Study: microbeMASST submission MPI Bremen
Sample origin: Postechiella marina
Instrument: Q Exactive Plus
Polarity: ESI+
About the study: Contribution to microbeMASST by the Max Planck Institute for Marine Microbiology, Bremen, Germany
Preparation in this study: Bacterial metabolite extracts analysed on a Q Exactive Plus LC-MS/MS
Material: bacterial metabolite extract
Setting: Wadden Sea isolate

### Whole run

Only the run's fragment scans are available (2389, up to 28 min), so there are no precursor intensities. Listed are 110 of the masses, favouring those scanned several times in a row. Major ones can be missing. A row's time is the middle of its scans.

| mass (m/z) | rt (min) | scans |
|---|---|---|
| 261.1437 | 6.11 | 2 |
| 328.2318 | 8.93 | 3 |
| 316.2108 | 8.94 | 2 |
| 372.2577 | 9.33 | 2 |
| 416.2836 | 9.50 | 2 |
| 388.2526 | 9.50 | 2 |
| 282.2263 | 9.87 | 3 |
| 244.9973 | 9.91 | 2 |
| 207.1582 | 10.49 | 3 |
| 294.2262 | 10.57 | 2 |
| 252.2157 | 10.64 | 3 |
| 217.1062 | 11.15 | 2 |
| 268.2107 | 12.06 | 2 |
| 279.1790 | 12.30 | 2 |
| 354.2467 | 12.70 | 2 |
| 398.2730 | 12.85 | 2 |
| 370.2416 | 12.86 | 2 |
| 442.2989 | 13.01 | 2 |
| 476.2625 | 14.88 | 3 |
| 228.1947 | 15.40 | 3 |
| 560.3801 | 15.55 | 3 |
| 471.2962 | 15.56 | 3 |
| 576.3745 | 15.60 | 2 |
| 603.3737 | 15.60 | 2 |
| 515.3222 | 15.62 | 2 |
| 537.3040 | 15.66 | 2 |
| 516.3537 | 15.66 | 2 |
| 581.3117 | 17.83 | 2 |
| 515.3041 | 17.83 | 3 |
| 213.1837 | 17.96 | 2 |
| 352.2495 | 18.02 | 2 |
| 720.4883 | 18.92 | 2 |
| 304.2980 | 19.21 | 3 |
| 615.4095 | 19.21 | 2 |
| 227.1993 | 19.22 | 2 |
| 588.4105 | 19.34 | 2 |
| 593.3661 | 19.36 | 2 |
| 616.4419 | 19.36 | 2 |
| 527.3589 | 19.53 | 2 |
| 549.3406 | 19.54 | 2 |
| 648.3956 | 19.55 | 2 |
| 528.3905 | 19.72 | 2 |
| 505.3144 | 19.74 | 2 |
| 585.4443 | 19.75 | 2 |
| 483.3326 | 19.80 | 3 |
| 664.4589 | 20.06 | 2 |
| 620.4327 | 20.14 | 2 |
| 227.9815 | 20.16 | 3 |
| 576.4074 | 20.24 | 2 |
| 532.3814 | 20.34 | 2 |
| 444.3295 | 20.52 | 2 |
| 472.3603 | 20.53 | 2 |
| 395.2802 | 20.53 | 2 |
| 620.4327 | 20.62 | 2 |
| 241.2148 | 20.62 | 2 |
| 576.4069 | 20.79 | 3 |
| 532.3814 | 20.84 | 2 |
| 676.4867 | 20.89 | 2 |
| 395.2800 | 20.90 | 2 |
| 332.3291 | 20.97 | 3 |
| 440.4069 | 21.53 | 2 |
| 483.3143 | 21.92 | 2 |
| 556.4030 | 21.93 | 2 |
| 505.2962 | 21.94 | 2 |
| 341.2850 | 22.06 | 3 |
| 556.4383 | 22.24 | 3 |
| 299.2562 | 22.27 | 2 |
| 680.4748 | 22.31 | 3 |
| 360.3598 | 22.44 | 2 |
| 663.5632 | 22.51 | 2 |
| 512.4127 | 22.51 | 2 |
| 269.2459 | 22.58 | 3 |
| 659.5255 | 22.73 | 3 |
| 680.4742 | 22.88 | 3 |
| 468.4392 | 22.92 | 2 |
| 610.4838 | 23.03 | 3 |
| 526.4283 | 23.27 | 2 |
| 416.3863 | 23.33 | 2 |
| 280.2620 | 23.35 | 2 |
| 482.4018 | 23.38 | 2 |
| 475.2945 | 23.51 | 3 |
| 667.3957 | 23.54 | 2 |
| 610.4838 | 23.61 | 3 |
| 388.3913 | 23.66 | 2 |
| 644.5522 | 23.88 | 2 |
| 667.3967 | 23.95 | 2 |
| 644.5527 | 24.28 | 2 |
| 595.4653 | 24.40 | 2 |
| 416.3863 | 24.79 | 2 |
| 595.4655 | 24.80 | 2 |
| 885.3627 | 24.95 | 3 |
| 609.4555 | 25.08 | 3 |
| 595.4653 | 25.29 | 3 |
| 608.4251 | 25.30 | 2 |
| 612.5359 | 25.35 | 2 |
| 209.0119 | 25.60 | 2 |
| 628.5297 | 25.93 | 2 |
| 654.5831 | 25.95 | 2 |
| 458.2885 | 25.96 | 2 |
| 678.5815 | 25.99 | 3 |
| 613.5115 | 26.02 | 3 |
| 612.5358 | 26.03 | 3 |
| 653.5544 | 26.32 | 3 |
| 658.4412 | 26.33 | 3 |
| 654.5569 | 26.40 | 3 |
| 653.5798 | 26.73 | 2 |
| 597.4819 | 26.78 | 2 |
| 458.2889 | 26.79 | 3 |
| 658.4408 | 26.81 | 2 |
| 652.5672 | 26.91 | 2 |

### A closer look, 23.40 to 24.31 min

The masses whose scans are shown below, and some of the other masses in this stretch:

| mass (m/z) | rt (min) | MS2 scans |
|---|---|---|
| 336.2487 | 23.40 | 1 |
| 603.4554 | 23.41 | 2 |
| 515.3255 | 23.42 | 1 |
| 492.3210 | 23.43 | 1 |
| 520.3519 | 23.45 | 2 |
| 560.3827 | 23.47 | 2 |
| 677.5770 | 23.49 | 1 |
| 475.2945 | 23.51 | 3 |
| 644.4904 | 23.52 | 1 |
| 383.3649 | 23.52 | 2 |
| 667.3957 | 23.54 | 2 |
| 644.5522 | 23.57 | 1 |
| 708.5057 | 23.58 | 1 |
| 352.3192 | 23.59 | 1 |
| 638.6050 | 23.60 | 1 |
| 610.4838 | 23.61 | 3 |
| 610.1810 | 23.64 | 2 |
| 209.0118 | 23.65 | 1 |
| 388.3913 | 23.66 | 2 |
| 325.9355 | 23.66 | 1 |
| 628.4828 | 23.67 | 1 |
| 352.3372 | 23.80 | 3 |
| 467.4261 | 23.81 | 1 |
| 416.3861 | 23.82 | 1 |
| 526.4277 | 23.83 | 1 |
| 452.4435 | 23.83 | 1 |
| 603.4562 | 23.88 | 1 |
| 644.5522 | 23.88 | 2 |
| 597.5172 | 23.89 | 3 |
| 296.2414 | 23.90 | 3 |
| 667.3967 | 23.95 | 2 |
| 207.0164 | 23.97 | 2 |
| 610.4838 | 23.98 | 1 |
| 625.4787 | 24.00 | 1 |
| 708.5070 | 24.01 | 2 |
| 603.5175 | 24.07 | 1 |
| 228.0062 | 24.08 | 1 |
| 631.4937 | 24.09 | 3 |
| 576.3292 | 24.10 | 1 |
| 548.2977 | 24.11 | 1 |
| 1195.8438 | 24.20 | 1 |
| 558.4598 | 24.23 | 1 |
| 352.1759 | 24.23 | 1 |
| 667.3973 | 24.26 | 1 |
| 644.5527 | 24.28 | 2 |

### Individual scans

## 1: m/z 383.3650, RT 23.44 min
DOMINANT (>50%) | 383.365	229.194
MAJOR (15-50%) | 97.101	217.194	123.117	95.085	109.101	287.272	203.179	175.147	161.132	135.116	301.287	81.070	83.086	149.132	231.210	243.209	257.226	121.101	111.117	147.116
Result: Composition C28H47+; not identified further. (p = 0.97).
Assigned peaks:
  81.070: C6H9+
  83.086: C6H11+
  95.085: C7H11+
  97.101: C7H13+
  109.101: C8H13+
  111.117: C8H15+
  121.101: C9H13+
  123.117: C9H15+
  135.116: C10H15+
  147.116: C11H15+
  149.132: C11H17+
  161.132: C12H17+
  175.147: C13H19+
  203.179: C15H23+
  217.194: C16H25+
  229.194: C17H25+
  231.210: C17H27+
  243.209: C18H27+
  257.226: C19H29+
  287.272: C21H35+ (loss of C7H12)
  301.287: C22H37+ (loss of C6H10)
  383.365: C28H47+ (precursor)

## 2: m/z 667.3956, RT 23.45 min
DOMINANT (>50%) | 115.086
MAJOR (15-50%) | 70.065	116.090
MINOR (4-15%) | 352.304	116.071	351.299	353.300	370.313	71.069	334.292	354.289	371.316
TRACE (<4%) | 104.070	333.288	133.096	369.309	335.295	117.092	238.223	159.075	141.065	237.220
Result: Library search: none. No formula scored well. Low-mass fragments fit 116.071 C5H10NO2+, 115.086 C5H11N2O+, 70.065 C4H8N+.

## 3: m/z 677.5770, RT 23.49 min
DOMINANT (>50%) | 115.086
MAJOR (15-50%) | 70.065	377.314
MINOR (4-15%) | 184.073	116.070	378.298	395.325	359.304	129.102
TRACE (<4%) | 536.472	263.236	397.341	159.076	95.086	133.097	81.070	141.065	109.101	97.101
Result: Tentatively CCCC=CCC=CCCCCCCCC(=O)OC(CCCCCCCCCCC)CCCCCCCC(=O)NC(CCCN)C(=O)O or a related isomer (C41H76N2O5, [M+H]+). (p = 0.53).
Assigned peaks:
  70.065: C4H8N+
  115.086: C5H11N2O+
  116.070: C5H10NO2+
  129.102: C6H13N2O+
  359.304: C23H39N2O+
  377.314: C23H41N2O2+
  378.298: C23H40NO3+
  395.325: C23H43N2O3+

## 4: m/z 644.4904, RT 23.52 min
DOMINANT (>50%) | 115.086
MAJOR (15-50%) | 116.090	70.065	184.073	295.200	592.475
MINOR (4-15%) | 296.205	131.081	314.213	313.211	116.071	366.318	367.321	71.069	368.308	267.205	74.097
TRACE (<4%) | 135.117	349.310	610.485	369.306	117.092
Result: Best ion formula, uncertain: C33H66N5O7+. This spectrum alone may not be enough to confirm it. (p = 0.51).
Assigned peaks:
  70.065: C4H8N+
  74.097: C4H12N+
  115.086: C5H11N2O+
  116.071: C5H10NO2+
  131.081: C5H11N2O2+
  295.200: C16H27N2O3+
  296.205: C13H30NO6+
  313.211: C16H29N2O4+
  367.321: C23H43O3+

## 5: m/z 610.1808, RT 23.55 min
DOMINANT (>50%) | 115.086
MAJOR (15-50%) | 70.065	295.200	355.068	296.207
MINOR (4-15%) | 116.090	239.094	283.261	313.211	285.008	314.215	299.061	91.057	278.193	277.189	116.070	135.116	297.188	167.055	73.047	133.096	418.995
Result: Reads as siloxane background ion. A better scan would help confirm this. (p = 0.93)

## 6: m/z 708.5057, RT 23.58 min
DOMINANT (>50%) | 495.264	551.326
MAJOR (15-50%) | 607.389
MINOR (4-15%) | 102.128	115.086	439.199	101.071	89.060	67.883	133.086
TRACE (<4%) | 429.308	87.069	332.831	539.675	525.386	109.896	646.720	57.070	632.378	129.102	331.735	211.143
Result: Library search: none. No formula scored well. Low-mass fragments fit 115.086 C5H11N2O+, 102.128 C6H16N+, 101.071 C4H9N2O+, 89.060 C4H9O2+.

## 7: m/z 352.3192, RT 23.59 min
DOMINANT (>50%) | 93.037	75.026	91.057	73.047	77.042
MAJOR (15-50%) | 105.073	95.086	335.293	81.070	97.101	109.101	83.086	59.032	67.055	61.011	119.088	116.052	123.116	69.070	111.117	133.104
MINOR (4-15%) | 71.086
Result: C22H42NO2+; most likely C22H38O2 as [M+NH4]+. No structure assigned. Much of the strong signal is not assigned to this ion.

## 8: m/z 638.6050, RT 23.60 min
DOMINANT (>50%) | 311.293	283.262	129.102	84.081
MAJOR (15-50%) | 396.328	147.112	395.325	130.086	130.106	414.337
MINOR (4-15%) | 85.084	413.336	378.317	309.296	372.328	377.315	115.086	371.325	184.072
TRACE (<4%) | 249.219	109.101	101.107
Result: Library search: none. No formula scored well. Low-mass fragments fit 147.112 C6H15N2O2+, 84.081 C5H10N+.

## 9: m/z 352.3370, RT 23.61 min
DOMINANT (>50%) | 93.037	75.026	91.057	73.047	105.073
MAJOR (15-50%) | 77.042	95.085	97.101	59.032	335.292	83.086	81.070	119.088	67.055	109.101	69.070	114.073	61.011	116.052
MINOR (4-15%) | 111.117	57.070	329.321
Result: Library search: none. No formula scored well. Low-mass fragments fit 111.117 C8H15+, 109.101 C8H13+, 97.101 C7H13+, 95.085 C7H11+, 83.086 C6H11+, 81.070 C6H9+, 69.070 C5H9+, 67.055 C5H7+, 57.070 C4H9+.

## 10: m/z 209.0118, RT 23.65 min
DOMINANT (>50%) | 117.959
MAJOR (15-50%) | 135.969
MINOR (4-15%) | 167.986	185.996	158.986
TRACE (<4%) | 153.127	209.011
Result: Reads as inorganic or metal-containing ion. (p = 0.80)

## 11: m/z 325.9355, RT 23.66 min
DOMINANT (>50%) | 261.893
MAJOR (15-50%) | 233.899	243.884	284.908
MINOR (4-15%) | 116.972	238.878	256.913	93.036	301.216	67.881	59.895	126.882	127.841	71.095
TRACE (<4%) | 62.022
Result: Reads as inorganic or metal-containing ion. (p = 0.80)

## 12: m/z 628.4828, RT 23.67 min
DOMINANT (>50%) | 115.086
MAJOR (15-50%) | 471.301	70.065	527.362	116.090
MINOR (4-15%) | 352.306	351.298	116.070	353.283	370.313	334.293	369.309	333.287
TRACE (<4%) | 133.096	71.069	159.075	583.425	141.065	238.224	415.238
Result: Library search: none. No formula scored well. Low-mass fragments fit 116.070 C5H10NO2+, 115.086 C5H11N2O+, 70.065 C4H8N+.

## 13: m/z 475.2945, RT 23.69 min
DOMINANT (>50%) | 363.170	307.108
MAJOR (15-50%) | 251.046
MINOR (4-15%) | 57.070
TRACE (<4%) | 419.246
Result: C28H44O4P+; most likely C28H43O4P as [M+H]+. No structure assigned. (p = 0.86). Class: Organic phosphoric acids and derivatives.
Assigned peaks:
  57.070: C4H9+
  251.046: C12H12O4P+
  307.108: C16H20O4P+
  363.170: C20H28O4P+

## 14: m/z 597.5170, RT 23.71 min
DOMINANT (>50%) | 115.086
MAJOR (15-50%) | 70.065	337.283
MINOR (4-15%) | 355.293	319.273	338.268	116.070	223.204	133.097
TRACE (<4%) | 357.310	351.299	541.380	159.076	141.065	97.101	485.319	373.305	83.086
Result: C35H69N2O5+; most likely C35H68N2O5 as [M+H]+. No structure assigned. (p = 1.00). Class: Carboxylic acids and derivatives.
Assigned peaks:
  70.065: C4H8N+
  115.086: C5H11N2O+
  116.070: C5H10NO2+
  133.097: C5H13N2O2+
  223.204: C15H27O+
  319.273: C20H35N2O+
  337.283: C20H37N2O2+
  338.268: C20H36NO3+
  355.293: C20H39N2O3+
Structure candidates for C35H68N2O5 [M+H]+, most likely first:
  CCCCCCCCCCCCC(CC(=O)NC(CCCN)C(=O)O)OC(=O)CCCCCCCCCCCC(C)C (in silico) (0.10)
  CC(C)CCCCCCCCCCCC(=O)OC(CCCCCCCCCC(C)C)CC(=O)NC(CCCN)C(=O)O (in silico) (0.05)
  CCCCCCCCCCCCCCC(=O)OC(CCCCCCC)CCCCCCC(=O)NC(CCCN)C(=O)O (0.03)
  5-amino-2-(9-undecanoyloxynonadecanoylamino)pentanoic acid, CCCCCCCCCCC(=O)OC(CCCCCCCCCC)CCCCCCCC(=O)NC(CCCN)C(=O)O (0.03)
  none of these (0.79)

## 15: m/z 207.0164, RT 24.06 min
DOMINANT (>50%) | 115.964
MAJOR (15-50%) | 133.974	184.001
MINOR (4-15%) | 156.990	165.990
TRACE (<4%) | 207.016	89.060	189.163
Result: Reads as inorganic or metal-containing ion. (p = 0.80)

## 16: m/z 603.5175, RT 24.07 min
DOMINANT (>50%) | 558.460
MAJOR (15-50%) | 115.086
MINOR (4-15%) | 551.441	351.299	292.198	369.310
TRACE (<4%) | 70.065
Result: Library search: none. No formula scored well. Losses from the precursor: C2H7N to 558.460. Low-mass fragments fit 115.086 C5H11N2O+.

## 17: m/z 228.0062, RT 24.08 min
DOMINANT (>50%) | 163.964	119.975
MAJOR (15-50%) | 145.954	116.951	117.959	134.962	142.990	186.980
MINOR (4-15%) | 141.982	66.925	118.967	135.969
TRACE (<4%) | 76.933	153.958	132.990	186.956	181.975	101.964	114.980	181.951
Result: Reads as inorganic or metal-containing ion. (p = 0.80)

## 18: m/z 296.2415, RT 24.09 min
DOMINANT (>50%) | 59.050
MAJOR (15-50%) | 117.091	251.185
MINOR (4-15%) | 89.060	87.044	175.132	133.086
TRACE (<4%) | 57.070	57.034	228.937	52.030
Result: C14H34NO5+; most likely C14H30O5 as [M+NH4]+. No structure assigned. (p = 0.71).
Assigned peaks:
  59.050: C3H7O+
  87.044: C4H7O2+
  89.060: C4H9O2+
  117.091: C6H13O2+
  133.086: C6H13O3+
  251.185: C12H27O5+ (loss of C2H7N)
Structure candidates for C14H30O5 [M+NH4]+, most likely first:
  CCOCC(C)OCC(C)OCC(C)OCC(C)O (0.27)
  2-[2-[2-(2-ethoxypropoxy)propoxy]propoxy]propan-1-ol, CCOC(C)COC(C)COC(C)COC(C)CO (0.08)
  CCOCCCOCCCOCCCOCCCO (in silico) (0.03)
  none of these (0.62)

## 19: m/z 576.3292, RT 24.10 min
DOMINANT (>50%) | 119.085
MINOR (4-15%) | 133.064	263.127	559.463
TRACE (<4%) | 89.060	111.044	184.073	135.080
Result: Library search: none. Candidate ion formulas, none certain: C35H46NO6+ 0.19. Low-mass fragments fit 119.085 C9H11+.

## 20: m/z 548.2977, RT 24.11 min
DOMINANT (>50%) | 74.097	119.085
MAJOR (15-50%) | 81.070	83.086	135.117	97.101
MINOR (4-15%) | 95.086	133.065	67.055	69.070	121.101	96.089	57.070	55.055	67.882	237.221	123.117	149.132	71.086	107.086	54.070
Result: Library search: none. Candidate ion formulas, none certain: C33H42NO6+ 0.26. Low-mass fragments fit 149.132 C11H17+, 135.117 C10H15+, 123.117 C9H15+, 121.101 C9H13+, 119.085 C9H11+, 107.086 C8H11+, 97.101 C7H13+, 95.086 C7H11+, 83.086 C6H11+, 81.070 C6H9+, 74.097 C4H12N+, 71.086 C5H11+, 69.070 C5H9+, 67.055 C5H7+, 57.070 C4H9+, 55.055 C4H7+.

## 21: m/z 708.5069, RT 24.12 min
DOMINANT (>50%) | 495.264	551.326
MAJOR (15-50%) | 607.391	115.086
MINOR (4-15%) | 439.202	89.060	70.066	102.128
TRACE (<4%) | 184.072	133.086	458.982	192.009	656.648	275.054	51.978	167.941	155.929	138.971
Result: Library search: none. No formula scored well. Low-mass fragments fit 115.086 C5H11N2O+, 89.060 C4H9O2+, 70.066 C4H8N+.

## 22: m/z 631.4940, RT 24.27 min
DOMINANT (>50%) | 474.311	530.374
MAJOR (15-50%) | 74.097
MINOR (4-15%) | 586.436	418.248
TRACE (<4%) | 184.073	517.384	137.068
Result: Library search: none. No formula scored well. Losses from the precursor: C2H7N to 586.436. Low-mass fragments fit 74.097 C4H12N+.

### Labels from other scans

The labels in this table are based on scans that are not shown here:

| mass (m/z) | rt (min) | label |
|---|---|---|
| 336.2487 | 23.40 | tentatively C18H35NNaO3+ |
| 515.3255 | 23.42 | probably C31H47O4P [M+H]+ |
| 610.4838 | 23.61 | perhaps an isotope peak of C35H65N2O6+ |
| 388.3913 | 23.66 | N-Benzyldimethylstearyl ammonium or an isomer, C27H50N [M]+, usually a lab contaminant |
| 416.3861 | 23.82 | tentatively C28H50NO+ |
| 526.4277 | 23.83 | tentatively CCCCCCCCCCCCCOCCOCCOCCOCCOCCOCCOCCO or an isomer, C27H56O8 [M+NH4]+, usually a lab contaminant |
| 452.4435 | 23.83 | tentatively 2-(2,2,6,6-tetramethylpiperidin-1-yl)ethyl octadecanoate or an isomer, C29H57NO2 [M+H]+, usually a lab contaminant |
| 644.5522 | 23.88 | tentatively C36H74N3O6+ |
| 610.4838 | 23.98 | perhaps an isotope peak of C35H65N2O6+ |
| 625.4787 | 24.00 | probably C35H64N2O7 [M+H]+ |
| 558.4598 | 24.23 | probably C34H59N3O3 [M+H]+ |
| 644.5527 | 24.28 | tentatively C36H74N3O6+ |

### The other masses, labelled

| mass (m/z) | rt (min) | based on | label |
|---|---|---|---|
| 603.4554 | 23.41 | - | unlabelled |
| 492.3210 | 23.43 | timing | probably [M+NH4]+ of the molecule that gives 475.2945 (C28H43O4P) |
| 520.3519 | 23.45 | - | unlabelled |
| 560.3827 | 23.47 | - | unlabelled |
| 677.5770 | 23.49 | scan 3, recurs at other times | tentatively CCCC=CCC=CCCCCCCCC(=O)OC(CCCCCCCCCCC)CCCCCCCC(=O)NC(CCCN)C(=O)O or an isomer, C41H76N2O5 [M+H]+ (perhaps background, or a peak's tail) |
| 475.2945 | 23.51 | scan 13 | probably C28H43O4P [M+H]+ |
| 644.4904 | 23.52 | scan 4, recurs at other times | tentatively C33H66N5O7+ (perhaps background, or a peak's tail) |
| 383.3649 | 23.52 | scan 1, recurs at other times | C28H47+ (perhaps background, or a peak's tail) |
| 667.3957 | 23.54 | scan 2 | unlabelled |
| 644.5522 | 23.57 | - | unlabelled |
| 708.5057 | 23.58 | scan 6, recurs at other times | unlabelled (perhaps background, or a peak's tail) |
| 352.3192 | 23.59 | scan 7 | probably C22H38O2 [M+NH4]+ (the spectrum may be mixed) |
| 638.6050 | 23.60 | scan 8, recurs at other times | unlabelled (perhaps background, or a peak's tail) |
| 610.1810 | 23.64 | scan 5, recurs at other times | probably a siloxane background ion (perhaps background, or a peak's tail) |
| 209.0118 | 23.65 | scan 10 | probably an inorganic or metal-containing ion |
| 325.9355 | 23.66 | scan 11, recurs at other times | probably an inorganic or metal-containing ion (perhaps background, or a peak's tail) |
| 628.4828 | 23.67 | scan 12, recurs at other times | unlabelled (perhaps background, or a peak's tail) |
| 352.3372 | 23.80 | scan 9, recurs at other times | unlabelled (perhaps background, or a peak's tail) |
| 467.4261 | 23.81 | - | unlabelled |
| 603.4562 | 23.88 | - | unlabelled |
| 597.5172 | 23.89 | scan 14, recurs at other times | probably C35H68N2O5 [M+H]+ (perhaps background, or a peak's tail) |
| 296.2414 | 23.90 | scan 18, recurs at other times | probably C14H30O5 [M+NH4]+ (perhaps background, or a peak's tail) |
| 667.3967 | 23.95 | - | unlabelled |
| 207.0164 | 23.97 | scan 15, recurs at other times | probably an inorganic or metal-containing ion (perhaps background, or a peak's tail) |
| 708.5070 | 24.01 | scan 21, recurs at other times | unlabelled (perhaps background, or a peak's tail) |
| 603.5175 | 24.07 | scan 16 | unlabelled |
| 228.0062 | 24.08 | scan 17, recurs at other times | probably an inorganic or metal-containing ion (perhaps background, or a peak's tail) |
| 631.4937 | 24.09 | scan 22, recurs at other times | unlabelled (perhaps background, or a peak's tail) |
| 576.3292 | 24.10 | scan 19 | unlabelled |
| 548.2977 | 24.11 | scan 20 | unlabelled |
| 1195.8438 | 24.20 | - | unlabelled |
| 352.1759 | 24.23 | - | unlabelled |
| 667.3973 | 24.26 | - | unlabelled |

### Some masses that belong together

- At 23.51 min, 2 masses probably come from one molecule, C28H43O4P: 475.2945 [M+H]+ and 492.3210 [M+NH4]+.